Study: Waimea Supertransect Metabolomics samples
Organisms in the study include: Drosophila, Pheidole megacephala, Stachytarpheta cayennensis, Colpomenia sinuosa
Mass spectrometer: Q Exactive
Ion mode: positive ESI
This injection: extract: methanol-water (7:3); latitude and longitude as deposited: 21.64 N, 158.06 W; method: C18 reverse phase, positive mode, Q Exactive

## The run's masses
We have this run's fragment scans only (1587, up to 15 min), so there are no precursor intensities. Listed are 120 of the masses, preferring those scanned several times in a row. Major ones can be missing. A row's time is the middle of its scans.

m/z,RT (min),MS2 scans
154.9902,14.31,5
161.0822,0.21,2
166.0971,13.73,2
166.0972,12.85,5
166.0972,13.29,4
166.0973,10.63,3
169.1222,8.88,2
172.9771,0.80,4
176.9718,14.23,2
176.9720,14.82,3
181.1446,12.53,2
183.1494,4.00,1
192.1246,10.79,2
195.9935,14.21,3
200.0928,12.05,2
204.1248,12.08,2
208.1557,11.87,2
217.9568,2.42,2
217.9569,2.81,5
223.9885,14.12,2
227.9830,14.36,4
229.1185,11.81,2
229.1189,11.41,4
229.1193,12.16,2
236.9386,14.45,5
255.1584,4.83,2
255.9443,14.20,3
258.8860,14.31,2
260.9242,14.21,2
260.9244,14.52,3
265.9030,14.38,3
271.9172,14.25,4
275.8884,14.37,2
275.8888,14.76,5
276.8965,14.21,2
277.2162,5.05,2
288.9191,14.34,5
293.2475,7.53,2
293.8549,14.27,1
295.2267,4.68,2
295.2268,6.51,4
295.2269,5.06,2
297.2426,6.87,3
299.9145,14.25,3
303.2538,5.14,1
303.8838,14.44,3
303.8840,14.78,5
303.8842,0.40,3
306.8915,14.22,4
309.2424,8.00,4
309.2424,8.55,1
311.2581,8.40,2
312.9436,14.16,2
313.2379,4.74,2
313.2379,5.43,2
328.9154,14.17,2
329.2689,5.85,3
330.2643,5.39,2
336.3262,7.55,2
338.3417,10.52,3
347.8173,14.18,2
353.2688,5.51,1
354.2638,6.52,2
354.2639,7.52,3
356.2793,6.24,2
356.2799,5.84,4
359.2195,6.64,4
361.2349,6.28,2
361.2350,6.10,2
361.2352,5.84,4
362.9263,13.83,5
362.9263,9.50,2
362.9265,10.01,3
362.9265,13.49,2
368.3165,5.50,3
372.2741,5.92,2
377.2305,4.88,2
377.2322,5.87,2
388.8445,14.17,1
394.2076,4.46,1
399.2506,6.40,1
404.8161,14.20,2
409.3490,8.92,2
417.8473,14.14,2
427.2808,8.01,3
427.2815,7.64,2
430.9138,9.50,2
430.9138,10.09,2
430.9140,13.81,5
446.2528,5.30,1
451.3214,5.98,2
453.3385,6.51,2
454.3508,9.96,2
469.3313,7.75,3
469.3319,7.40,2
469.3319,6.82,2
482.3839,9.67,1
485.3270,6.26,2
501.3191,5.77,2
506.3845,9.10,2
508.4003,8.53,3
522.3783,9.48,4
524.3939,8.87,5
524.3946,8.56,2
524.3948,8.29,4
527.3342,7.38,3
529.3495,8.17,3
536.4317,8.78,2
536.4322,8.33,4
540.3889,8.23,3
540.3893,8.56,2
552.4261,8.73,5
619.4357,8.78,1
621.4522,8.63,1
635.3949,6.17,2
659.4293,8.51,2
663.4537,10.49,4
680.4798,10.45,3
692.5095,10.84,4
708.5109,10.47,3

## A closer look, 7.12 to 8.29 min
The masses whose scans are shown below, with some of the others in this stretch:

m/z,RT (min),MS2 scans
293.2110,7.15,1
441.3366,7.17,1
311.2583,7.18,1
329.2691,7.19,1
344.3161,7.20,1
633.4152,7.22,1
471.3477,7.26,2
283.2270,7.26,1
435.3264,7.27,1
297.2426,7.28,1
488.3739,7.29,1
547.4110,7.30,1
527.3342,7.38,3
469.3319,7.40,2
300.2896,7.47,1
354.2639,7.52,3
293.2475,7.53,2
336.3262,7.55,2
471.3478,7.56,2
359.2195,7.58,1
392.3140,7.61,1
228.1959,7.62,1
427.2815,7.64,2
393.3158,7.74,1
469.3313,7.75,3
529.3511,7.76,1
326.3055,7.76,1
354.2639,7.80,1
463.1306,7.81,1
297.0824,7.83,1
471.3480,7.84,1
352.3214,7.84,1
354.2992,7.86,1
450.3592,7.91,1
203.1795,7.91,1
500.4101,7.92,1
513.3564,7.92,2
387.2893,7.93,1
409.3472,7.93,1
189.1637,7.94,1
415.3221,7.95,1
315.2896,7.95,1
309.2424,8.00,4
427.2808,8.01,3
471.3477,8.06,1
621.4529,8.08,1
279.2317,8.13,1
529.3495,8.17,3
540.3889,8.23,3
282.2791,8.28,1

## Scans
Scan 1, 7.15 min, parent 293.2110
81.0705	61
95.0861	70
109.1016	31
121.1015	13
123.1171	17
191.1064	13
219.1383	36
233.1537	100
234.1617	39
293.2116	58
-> Composition C18H29O3+; not identified further.
Peak assignments: 81.0705: C6H9+ | 95.0861: C7H11+ | 109.1016: C8H13+ | 121.1015: C9H13+ | 123.1171: C9H15+ | 191.1064: C12H15O2+ | 219.1383: C14H19O2+ | 233.1537: C15H21O2+ | 234.1617: C15H22O2+• | 293.2116: C18H29O3+ (precursor)

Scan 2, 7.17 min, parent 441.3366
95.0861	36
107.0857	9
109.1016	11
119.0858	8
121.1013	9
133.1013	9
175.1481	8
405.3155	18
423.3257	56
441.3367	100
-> Composition C29H45O3+; not identified further.
Peak assignments: 95.0861: C7H11+ | 107.0857: C8H11+ | 109.1016: C8H13+ | 119.0858: C9H11+ | 121.1013: C9H13+ | 133.1013: C10H13+ | 175.1481: C13H19+ | 405.3155: C29H41O+ | 423.3257: C29H43O2+ | 441.3367: C29H45O3+ (precursor)

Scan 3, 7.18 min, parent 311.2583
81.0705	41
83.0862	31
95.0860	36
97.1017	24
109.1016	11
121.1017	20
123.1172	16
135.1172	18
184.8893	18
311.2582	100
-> Composition C19H35O3+; not identified further. Likely class: Glycerolipids.
Peak assignments: 81.0705: C6H9+ | 83.0862: C6H11+ | 95.0860: C7H11+ | 97.1017: C7H13+ | 109.1016: C8H13+ | 121.1017: C9H13+ | 123.1172: C9H15+ | 135.1172: C10H15+ | 311.2582: C19H35O3+ (precursor)

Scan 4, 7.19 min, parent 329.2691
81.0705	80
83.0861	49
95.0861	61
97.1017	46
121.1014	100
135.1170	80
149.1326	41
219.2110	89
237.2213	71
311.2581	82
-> C19H37O4+; most likely C19H36O4 as [M+H]+. No structure assigned. Likely class: Glycerolipids.
Peak assignments: 81.0705: C6H9+ | 83.0861: C6H11+ | 95.0861: C7H11+ | 97.1017: C7H13+ | 121.1014: C9H13+ | 135.1170: C10H15+ | 149.1326: C11H17+ | 219.2110: C16H27+ | 237.2213: C16H29O+ | 311.2581: C19H35O3+

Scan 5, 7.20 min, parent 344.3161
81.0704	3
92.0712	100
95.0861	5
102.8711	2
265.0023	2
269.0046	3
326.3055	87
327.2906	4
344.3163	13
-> C20H42NO3+; most likely C20H41NO3 as [M+H]+. No structure assigned.
Peak assignments: 92.0712: C3H10NO2+ | 95.0861: C7H11+ | 326.3055: C20H40NO2+ | 344.3163: C20H42NO3+ (precursor)

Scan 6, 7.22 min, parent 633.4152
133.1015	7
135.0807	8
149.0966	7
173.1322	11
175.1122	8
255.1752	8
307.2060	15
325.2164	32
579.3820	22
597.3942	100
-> C40H57O6+; most likely C40H56O6 as [M+H]+. No structure assigned.
Peak assignments: 133.1015: C10H13+ | 135.0807: C9H11O+ | 149.0966: C10H13O+ | 173.1322: C13H17+ | 175.1122: C12H15O+ | 255.1752: C18H23O+ | 307.2060: C22H27O+ | 325.2164: C22H29O2+ | 579.3820: C40H51O3+ | 597.3942: C40H53O4+

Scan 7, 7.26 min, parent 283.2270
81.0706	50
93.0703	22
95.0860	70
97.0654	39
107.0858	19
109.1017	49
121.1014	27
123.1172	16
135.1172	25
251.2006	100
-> Composition C17H31O3+; not identified further.
Peak assignments: 81.0706: C6H9+ | 93.0703: C7H9+ | 95.0860: C7H11+ | 97.0654: C6H9O+ | 107.0858: C8H11+ | 109.1017: C8H13+ | 121.1014: C9H13+ | 123.1172: C9H15+ | 135.1172: C10H15+ | 251.2006: C16H27O2+

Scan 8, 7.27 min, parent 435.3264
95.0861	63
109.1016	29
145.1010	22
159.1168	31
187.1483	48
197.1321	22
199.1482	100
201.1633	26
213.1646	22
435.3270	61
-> Composition C30H43O2+; not identified further.
Peak assignments: 95.0861: C7H11+ | 109.1016: C8H13+ | 145.1010: C11H13+ | 159.1168: C12H15+ | 187.1483: C14H19+ | 197.1321: C15H17+ | 199.1482: C15H19+ | 201.1633: C15H21+ | 213.1646: C16H21+ | 435.3270: C30H43O2+ (precursor)

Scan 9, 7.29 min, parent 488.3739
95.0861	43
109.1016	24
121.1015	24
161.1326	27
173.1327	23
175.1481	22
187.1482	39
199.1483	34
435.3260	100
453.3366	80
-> Composition C30H50NO4+; not identified further.
Peak assignments: 95.0861: C7H11+ | 109.1016: C8H13+ | 121.1015: C9H13+ | 161.1326: C12H17+ | 173.1327: C13H17+ | 175.1481: C13H19+ | 187.1482: C14H19+ | 199.1483: C15H19+ | 435.3260: C30H43O2+ | 453.3366: C30H45O3+

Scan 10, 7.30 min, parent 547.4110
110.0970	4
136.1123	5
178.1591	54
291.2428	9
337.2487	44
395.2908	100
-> Best ion formula, uncertain: C32H55N2O5+.
Peak assignments: 110.0970: C7H12N+ | 136.1123: C9H14N+ | 178.1591: C12H20N+ | 291.2428: C18H31N2O+ | 337.2487: C19H33N2O3+ | 395.2908: C22H39N2O4+

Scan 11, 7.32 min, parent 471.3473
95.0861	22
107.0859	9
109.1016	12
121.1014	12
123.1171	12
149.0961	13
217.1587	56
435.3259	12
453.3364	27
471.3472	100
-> C30H47O4+; most likely C30H46O4 as [M+H]+. No structure assigned.
Peak assignments: 95.0861: C7H11+ | 107.0859: C8H11+ | 109.1016: C8H13+ | 121.1014: C9H13+ | 123.1171: C9H15+ | 149.0961: C10H13O+ | 217.1587: C15H21O+ | 435.3259: C30H43O2+ | 453.3364: C30H45O3+ | 471.3472: C30H47O4+ (precursor)
Structure candidates for C30H46O4 [M+H]+, most likely first: enoxolone, CC1(C(=O)O)CCC2(C)CCC3(C)C(=CC(=O)C4C5(C)CCC(O)C(C)(C)C5CCC43C)C2C1: 0.28 | 11-Keto-beta-boswellic acid, CC1CCC2(C)CCC3(C)C(=CC(=O)C4C5(C)CCC(O)C(C)(C(=O)O)C5CCC43C)C2C1C: 0.19 | Obtusilin, CC1CCC2(C(=O)O)CCC3(C)C(=CC(=O)C4C5(C)CCC(O)C(C)(C)C5CCC43C)C2C1C: 0.05 | other: 0.48

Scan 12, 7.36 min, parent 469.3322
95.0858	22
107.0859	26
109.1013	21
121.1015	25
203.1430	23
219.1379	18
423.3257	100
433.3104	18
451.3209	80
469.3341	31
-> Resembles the [M+H]+ spectrum of Hederagenin (CC1(C)CCC2(C(=O)O)CCC3(C)C(=CCC4C5(C)CCC(O)C(C)(CO)C5CCC43C)C2C1, m/z 473.3625); the precursor differs by -H4. That gives C30H44O4 ([M+H]+). Most simply four fewer hydrogens (two more double bonds or rings), position undetermined. Treat the relationship as a lead only.
Peak assignments: 95.0858: C7H11+ | 107.0859: C8H11+ | 109.1013: C8H13+ | 121.1015: C9H13+ | 203.1430: C14H19O+ | 423.3257: C29H43O2+ | 433.3104: C30H41O2+ | 451.3209: C30H43O3+ | 469.3341: C30H45O4+ (precursor)

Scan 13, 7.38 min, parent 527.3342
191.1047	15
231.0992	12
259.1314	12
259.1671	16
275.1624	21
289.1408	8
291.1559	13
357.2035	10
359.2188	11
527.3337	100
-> Best ion formula, uncertain: C30H48NaO6+.
Peak assignments: 191.1047: C10H16NaO2+ | 231.0992: C12H16NaO3+ | 259.1314: C14H20NaO3+ | 259.1671: C15H24NaO2+ | 275.1624: C15H24NaO3+ | 289.1408: C15H22NaO4+ | 291.1559: C15H24NaO4+ | 357.2035: C20H30NaO4+ | 359.2188: C20H32NaO4+ | 527.3337: C30H48NaO6+ (precursor)

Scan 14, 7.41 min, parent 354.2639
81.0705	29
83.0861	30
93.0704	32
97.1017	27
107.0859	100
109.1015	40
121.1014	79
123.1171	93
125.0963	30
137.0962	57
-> Composition C20H36NO4+; not identified further.
Peak assignments: 81.0705: C6H9+ | 83.0861: C6H11+ | 93.0704: C7H9+ | 97.1017: C7H13+ | 107.0859: C8H11+ | 109.1015: C8H13+ | 121.1014: C9H13+ | 123.1171: C9H15+ | 125.0963: C8H13O+ | 137.0962: C9H13O+

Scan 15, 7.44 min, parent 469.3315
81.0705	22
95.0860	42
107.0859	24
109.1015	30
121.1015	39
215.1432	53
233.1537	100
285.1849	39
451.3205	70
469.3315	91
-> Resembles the [M+H]+ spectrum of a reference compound (CC(=CCCC(CO)C1CCC2(C)C3=C(CCC12C)C1(C)CCC(=O)C(C)(C)C1CC3)C(=O)O, m/z 471.3469); the precursor differs by -H2. Ion C30H45O4+, neutral C30H44O4. The link is tentative.
Peak assignments: 81.0705: C6H9+ | 95.0860: C7H11+ | 107.0859: C8H11+ | 109.1015: C8H13+ | 121.1015: C9H13+ | 215.1432: C15H19O+ | 233.1537: C15H21O2+ | 451.3205: C30H43O3+ | 469.3315: C30H45O4+ (precursor)

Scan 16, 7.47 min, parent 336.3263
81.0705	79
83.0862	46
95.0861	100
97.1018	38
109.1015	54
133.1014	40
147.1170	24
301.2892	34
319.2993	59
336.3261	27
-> C22H42NO+; most likely C22H41NO as [M+H]+. No structure assigned.
Peak assignments: 81.0705: C6H9+ | 83.0862: C6H11+ | 95.0861: C7H11+ | 97.1018: C7H13+ | 109.1015: C8H13+ | 133.1014: C10H13+ | 147.1170: C11H15+ | 301.2892: C22H37+ | 319.2993: C22H39O+ | 336.3261: C22H42NO+ (precursor)

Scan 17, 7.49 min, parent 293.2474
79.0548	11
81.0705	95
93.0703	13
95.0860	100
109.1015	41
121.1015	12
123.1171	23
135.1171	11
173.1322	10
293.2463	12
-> A weak lead: FA 18:3 methyl ester, C19H32O2, [M+H]+.
Peak assignments: 79.0548: C6H7+ | 81.0705: C6H9+ | 93.0703: C7H9+ | 95.0860: C7H11+ | 109.1015: C8H13+ | 121.1015: C9H13+ | 123.1171: C9H15+ | 135.1171: C10H15+ | 293.2463: C19H33O2+ (precursor)

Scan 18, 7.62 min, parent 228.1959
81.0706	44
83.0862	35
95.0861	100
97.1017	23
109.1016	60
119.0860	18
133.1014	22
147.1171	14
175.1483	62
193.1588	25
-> Composition C13H26NO2+; not identified further. Likely class: Fatty Acyls.
Peak assignments: 81.0706: C6H9+ | 83.0862: C6H11+ | 95.0861: C7H11+ | 97.1017: C7H13+ | 109.1016: C8H13+ | 119.0860: C9H11+ | 133.1014: C10H13+ | 147.1171: C11H15+ | 175.1483: C13H19+ | 193.1588: C13H21O+

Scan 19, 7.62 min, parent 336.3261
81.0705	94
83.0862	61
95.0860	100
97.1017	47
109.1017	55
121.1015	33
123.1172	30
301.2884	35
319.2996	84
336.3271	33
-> C22H42NO+; most likely C22H41NO as [M+H]+. No structure assigned.
Peak assignments: 81.0705: C6H9+ | 83.0862: C6H11+ | 95.0860: C7H11+ | 97.1017: C7H13+ | 109.1017: C8H13+ | 121.1015: C9H13+ | 123.1172: C9H15+ | 301.2884: C22H37+ | 319.2996: C22H39O+ | 336.3271: C22H42NO+ (precursor)

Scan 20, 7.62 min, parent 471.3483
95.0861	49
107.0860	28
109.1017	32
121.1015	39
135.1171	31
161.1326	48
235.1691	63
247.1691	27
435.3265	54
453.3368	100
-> C30H47O4+; most likely C30H46O4 as [M+H]+. No structure assigned. Likely class: Prenol lipids.
Peak assignments: 95.0861: C7H11+ | 107.0860: C8H11+ | 109.1017: C8H13+ | 121.1015: C9H13+ | 135.1171: C10H15+ | 161.1326: C12H17+ | 235.1691: C15H23O2+ | 247.1691: C16H23O2+ | 435.3265: C30H43O2+ | 453.3368: C30H45O3+

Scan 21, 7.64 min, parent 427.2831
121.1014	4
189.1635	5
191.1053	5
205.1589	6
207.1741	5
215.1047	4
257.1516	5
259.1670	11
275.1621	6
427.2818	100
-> By mass alone: 121.1014 C9H13+.

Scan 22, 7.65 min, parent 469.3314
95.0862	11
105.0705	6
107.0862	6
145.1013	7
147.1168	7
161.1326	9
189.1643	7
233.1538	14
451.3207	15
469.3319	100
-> C30H44O4, [M+H]+: CC1(C(=O)O)CCC2(C)CCC3(C)C(=C2C1)CC(=O)C1C2(C)CCC(=O)C(C)(C)C2CCC13C or an isomer (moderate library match).
Peak assignments: 95.0862: C7H11+ | 105.0705: C8H9+ | 107.0862: C8H11+ | 145.1013: C11H13+ | 147.1168: C11H15+ | 161.1326: C12H17+ | 189.1643: C14H21+ | 451.3207: C30H43O3+ | 469.3319: C30H45O4+ (precursor)

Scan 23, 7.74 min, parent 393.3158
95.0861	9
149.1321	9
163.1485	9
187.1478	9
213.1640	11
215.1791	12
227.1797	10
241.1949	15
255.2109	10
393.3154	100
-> Composition C28H41O+; not identified further.
Peak assignments: 95.0861: C7H11+ | 149.1321: C11H17+ | 163.1485: C12H19+ | 187.1478: C14H19+ | 213.1640: C16H21+ | 215.1791: C16H23+ | 227.1797: C17H23+ | 241.1949: C18H25+ | 255.2109: C19H27+ | 393.3154: C28H41O+ (precursor)

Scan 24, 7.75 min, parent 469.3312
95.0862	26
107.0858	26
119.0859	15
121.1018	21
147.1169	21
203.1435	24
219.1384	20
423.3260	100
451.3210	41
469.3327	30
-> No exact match. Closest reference: Asiatic Acid, CC1CCC2(C(=O)O)CCC3(C)C(=CCC4C5(C)CC(O)C(O)C(C)(CO)C5CCC43C)C2C1C ([M+H-H2O]+ 471.3469), shifted by -2.0157 (-H2). Ion formula C30H45O4+. The scaffold is a hypothesis.
Peak assignments: 95.0862: C7H11+ | 107.0858: C8H11+ | 119.0859: C9H11+ | 121.1018: C9H13+ | 147.1169: C11H15+ | 203.1435: C14H19O+ | 423.3260: C29H43O2+ | 451.3210: C30H43O3+ | 469.3327: C30H45O4+ (precursor)

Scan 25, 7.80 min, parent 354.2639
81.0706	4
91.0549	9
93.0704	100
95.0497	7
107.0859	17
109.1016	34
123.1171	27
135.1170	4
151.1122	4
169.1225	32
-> Composition C20H36NO4+; not identified further.
Peak assignments: 81.0706: C6H9+ | 91.0549: C7H7+ | 93.0704: C7H9+ | 95.0497: C6H7O+ | 107.0859: C8H11+ | 109.1016: C8H13+ | 123.1171: C9H15+ | 169.1225: C10H17O2+

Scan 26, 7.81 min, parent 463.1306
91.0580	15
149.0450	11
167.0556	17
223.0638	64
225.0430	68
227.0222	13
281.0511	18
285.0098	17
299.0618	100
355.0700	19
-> C23H25F3N2O5S, [M+H-2H2O]+, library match (level 2). SMILES CC1CN(c2ccc(OC(F)(F)F)cc2)CC(C)N1S(=O)(=O)c1cccc2c1CC(C(=O)O)C2.
Peak assignments: 91.0580: C4H11S+ | 299.0618: C16H13NO3S+• | 355.0700: C19H10F3N2O2+

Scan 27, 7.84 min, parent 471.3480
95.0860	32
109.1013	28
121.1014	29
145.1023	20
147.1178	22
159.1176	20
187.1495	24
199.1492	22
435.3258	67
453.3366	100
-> C30H47O4+; most likely C30H46O4 as [M+H]+. No structure assigned. Likely class: Prenol lipids.
Peak assignments: 95.0860: C7H11+ | 109.1013: C8H13+ | 121.1014: C9H13+ | 145.1023: C11H13+ | 147.1178: C11H15+ | 159.1176: C12H15+ | 187.1495: C14H19+ | 199.1492: C15H19+ | 435.3258: C30H43O2+ | 453.3366: C30H45O3+

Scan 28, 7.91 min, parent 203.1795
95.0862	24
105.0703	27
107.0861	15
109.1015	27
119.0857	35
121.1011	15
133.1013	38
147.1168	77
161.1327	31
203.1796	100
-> Composition C15H23+; not identified further.
Peak assignments: 95.0862: C7H11+ | 105.0703: C8H9+ | 107.0861: C8H11+ | 109.1015: C8H13+ | 119.0857: C9H11+ | 121.1011: C9H13+ | 133.1013: C10H13+ | 147.1168: C11H15+ | 161.1327: C12H17+ | 203.1796: C15H23+ (precursor)

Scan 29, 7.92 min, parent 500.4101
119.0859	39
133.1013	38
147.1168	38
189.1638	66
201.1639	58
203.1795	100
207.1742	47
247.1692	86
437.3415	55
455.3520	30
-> Composition C32H54NO3+; not identified further.
Peak assignments: 119.0859: C9H11+ | 133.1013: C10H13+ | 147.1168: C11H15+ | 189.1638: C14H21+ | 201.1639: C15H21+ | 203.1795: C15H23+ | 207.1742: C14H23O+ | 247.1692: C16H23O2+ | 437.3415: C30H45O2+ | 455.3520: C30H47O3+

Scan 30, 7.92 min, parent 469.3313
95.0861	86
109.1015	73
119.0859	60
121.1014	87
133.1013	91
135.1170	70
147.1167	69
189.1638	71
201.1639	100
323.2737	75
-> Composition C30H45O4+; not identified further. Likely class: Prenol lipids.
Peak assignments: 95.0861: C7H11+ | 109.1015: C8H13+ | 119.0859: C9H11+ | 121.1014: C9H13+ | 133.1013: C10H13+ | 135.1170: C10H15+ | 147.1167: C11H15+ | 189.1638: C14H21+ | 201.1639: C15H21+ | 323.2737: C24H35+

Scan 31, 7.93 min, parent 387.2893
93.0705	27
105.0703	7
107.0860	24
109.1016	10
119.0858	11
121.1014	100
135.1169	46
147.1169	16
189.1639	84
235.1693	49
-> Best ion formula, uncertain: C25H39O3+.
Peak assignments: 93.0705: C7H9+ | 105.0703: C8H9+ | 107.0860: C8H11+ | 109.1016: C8H13+ | 119.0858: C9H11+ | 121.1014: C9H13+ | 135.1169: C10H15+ | 147.1169: C11H15+ | 189.1639: C14H21+ | 235.1693: C15H23O2+

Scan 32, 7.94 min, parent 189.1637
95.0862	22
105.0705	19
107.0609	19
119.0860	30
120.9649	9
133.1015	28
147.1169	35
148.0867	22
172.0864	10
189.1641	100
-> Composition C14H21+; not identified further.
Peak assignments: 95.0862: C7H11+ | 105.0705: C8H9+ | 119.0860: C9H11+ | 133.1015: C10H13+ | 147.1169: C11H15+ | 189.1641: C14H21+ (precursor)

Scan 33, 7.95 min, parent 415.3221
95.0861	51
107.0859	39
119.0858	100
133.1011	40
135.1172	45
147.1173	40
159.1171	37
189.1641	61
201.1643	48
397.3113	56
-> Composition C27H43O3+; not identified further.
Peak assignments: 95.0861: C7H11+ | 107.0859: C8H11+ | 119.0858: C9H11+ | 133.1011: C10H13+ | 135.1172: C10H15+ | 147.1173: C11H15+ | 159.1171: C12H15+ | 189.1641: C14H21+ | 201.1643: C15H21+ | 397.3113: C27H41O2+

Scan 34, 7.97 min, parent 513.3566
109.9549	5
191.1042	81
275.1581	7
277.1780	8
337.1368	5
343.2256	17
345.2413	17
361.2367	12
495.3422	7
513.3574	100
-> C30H50NaO5+; most likely C30H50O5 as [M+Na]+. No structure assigned. Likely class: Prenol lipids.
Peak assignments: 191.1042: C10H16NaO2+ | 277.1780: C15H26NaO3+ | 343.2256: C20H32NaO3+ | 345.2413: C20H34NaO3+ | 513.3574: C30H50NaO5+ (precursor)

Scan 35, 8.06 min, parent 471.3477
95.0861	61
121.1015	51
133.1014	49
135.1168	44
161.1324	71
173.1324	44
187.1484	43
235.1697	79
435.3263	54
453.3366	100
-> C30H47O4+; most likely C30H46O4 as [M+H]+. No structure assigned. Likely class: Prenol lipids.
Peak assignments: 95.0861: C7H11+ | 121.1015: C9H13+ | 133.1014: C10H13+ | 135.1168: C10H15+ | 161.1324: C12H17+ | 173.1324: C13H17+ | 187.1484: C14H19+ | 235.1697: C15H23O2+ | 435.3263: C30H43O2+ | 453.3366: C30H45O3+

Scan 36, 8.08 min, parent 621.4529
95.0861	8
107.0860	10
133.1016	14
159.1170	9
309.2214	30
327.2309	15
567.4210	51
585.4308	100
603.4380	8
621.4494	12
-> Best ion formula, uncertain: C40H61O5+.
Peak assignments: 95.0861: C7H11+ | 107.0860: C8H11+ | 133.1016: C10H13+ | 159.1170: C12H15+ | 309.2214: C22H29O+ | 567.4210: C40H55O2+ | 585.4308: C40H57O3+ | 621.4494: C40H61O5+ (precursor)

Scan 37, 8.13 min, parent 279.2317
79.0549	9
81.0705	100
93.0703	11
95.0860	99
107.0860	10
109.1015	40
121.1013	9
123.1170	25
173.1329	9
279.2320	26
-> Lipid FA 18:3 (C18H30O2, [M+H]+), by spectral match. Compound class: fatty acid.
Peak assignments: 79.0549: C6H7+ | 81.0705: C6H9+ | 93.0703: C7H9+ | 95.0860: C7H11+ | 107.0860: C8H11+ | 109.1015: C8H13+ | 121.1013: C9H13+ | 123.1170: C9H15+ | 279.2320: C18H31O2+ (precursor)

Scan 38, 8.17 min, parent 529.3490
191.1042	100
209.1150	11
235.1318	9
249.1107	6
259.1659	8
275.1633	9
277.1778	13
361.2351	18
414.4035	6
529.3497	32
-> C30H50NaO6+; most likely C30H50O6 as [M+Na]+. No structure assigned. A better scan would help confirm this.
Peak assignments: 191.1042: C10H16NaO2+ | 209.1150: C10H18NaO3+ | 235.1318: C12H20NaO3+ | 249.1107: C12H18NaO4+ | 275.1633: C15H24NaO3+ | 277.1778: C15H26NaO3+ | 361.2351: C20H34NaO4+ | 529.3497: C30H50NaO6+ (precursor)

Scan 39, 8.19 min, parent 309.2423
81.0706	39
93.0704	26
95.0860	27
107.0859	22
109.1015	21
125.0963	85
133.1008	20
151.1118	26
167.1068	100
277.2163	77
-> Composition C19H33O3+; not identified further.
Peak assignments: 81.0706: C6H9+ | 93.0704: C7H9+ | 95.0860: C7H11+ | 107.0859: C8H11+ | 109.1015: C8H13+ | 125.0963: C8H13O+ | 133.1008: C10H13+ | 151.1118: C10H15O+ | 167.1068: C10H15O2+ | 277.2163: C18H29O2+

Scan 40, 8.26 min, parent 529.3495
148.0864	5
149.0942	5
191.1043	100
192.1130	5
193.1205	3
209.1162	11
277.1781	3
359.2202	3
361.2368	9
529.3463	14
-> C30H50NaO6+; most likely C30H50O6 as [M+Na]+. No structure assigned. Likely class: Prenol lipids.
Peak assignments: 149.0942: C8H14NaO+ | 191.1043: C10H16NaO2+ | 209.1162: C10H18NaO3+ | 529.3463: C30H50NaO6+ (precursor)

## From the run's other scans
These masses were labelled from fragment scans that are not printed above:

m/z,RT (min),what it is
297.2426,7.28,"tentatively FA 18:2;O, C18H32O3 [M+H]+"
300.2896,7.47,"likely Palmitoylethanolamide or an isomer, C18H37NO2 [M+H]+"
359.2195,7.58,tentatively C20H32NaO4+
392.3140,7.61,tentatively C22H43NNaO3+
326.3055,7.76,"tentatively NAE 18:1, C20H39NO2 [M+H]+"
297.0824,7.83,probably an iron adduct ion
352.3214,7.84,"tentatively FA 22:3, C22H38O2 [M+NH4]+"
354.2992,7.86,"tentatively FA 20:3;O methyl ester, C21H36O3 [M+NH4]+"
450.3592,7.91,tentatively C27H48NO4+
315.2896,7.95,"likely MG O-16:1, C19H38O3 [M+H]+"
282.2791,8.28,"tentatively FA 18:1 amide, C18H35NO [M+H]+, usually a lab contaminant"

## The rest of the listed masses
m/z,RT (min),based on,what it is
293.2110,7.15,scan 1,C18H29O3+
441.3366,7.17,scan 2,C29H45O3+
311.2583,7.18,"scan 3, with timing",probably [M+H-H2O]+ of the molecule that gives 329.2691 (C19H36O4)
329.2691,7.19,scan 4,probably C19H36O4 [M+H]+
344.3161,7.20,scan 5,probably C20H41NO3 [M+H]+
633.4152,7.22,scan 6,probably C40H56O6 [M+H]+
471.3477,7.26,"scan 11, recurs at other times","probably C30H46O4 [M+H]+ (perhaps background, or a peak's tail)"
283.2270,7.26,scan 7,C17H31O3+
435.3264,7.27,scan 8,C30H43O2+
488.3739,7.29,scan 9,C30H50NO4+
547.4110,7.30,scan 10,tentatively C32H55N2O5+
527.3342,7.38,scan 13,tentatively C30H48NaO6+
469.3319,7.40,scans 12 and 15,probably C30H44O4 [M+H]+
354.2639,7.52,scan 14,C20H36NO4+
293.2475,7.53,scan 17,"tentatively FA 18:3 methyl ester, C19H32O2 [M+H]+"
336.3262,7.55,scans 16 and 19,probably C22H41NO [M+H]+
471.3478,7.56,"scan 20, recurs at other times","probably C30H46O4 [M+H]+ (perhaps background, or a peak's tail)"
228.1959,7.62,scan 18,C13H26NO2+
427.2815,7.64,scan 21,no label
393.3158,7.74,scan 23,C28H41O+
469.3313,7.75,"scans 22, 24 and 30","tentatively CC1(C(=O)O)CCC2(C)CCC3(C)C(=C2C1)CC(=O)C1C2(C)CCC(=O)C(C)(C)C2CCC13C or an isomer, C30H44O4 [M+H]+"
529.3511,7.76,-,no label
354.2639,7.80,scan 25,C20H36NO4+
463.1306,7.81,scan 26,"putatively CC1CN(c2ccc(OC(F)(F)F)cc2)CC(C)N1S(=O)(=O)c1cccc2c1CC(C(=O)O)C2, C23H25F3N2O5S [M+H-2H2O]+"
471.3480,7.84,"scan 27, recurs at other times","probably C30H46O4 [M+H]+ (perhaps background, or a peak's tail)"
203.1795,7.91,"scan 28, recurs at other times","C15H23+ (perhaps background, or a peak's tail)"
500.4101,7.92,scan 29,C32H54NO3+
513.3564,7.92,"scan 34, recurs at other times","probably C30H50O5 [M+Na]+ (perhaps background, or a peak's tail)"
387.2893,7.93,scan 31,tentatively C25H39O3+
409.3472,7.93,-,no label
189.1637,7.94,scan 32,C14H21+
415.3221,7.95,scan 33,C27H43O3+
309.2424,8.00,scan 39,C19H33O3+
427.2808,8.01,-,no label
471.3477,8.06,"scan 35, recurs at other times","probably C30H46O4 [M+H]+ (perhaps background, or a peak's tail)"
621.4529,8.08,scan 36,tentatively C40H61O5+
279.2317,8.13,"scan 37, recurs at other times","putatively FA 18:3, C18H30O2 [M+H]+ (perhaps background, or a peak's tail)"
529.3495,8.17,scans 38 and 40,probably C30H50O6 [M+Na]+
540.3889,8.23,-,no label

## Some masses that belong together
- At 7.19 min, 2 masses probably come from one molecule, C19H36O4: 329.2691 [M+H]+ and 311.2583 [M+H-H2O]+.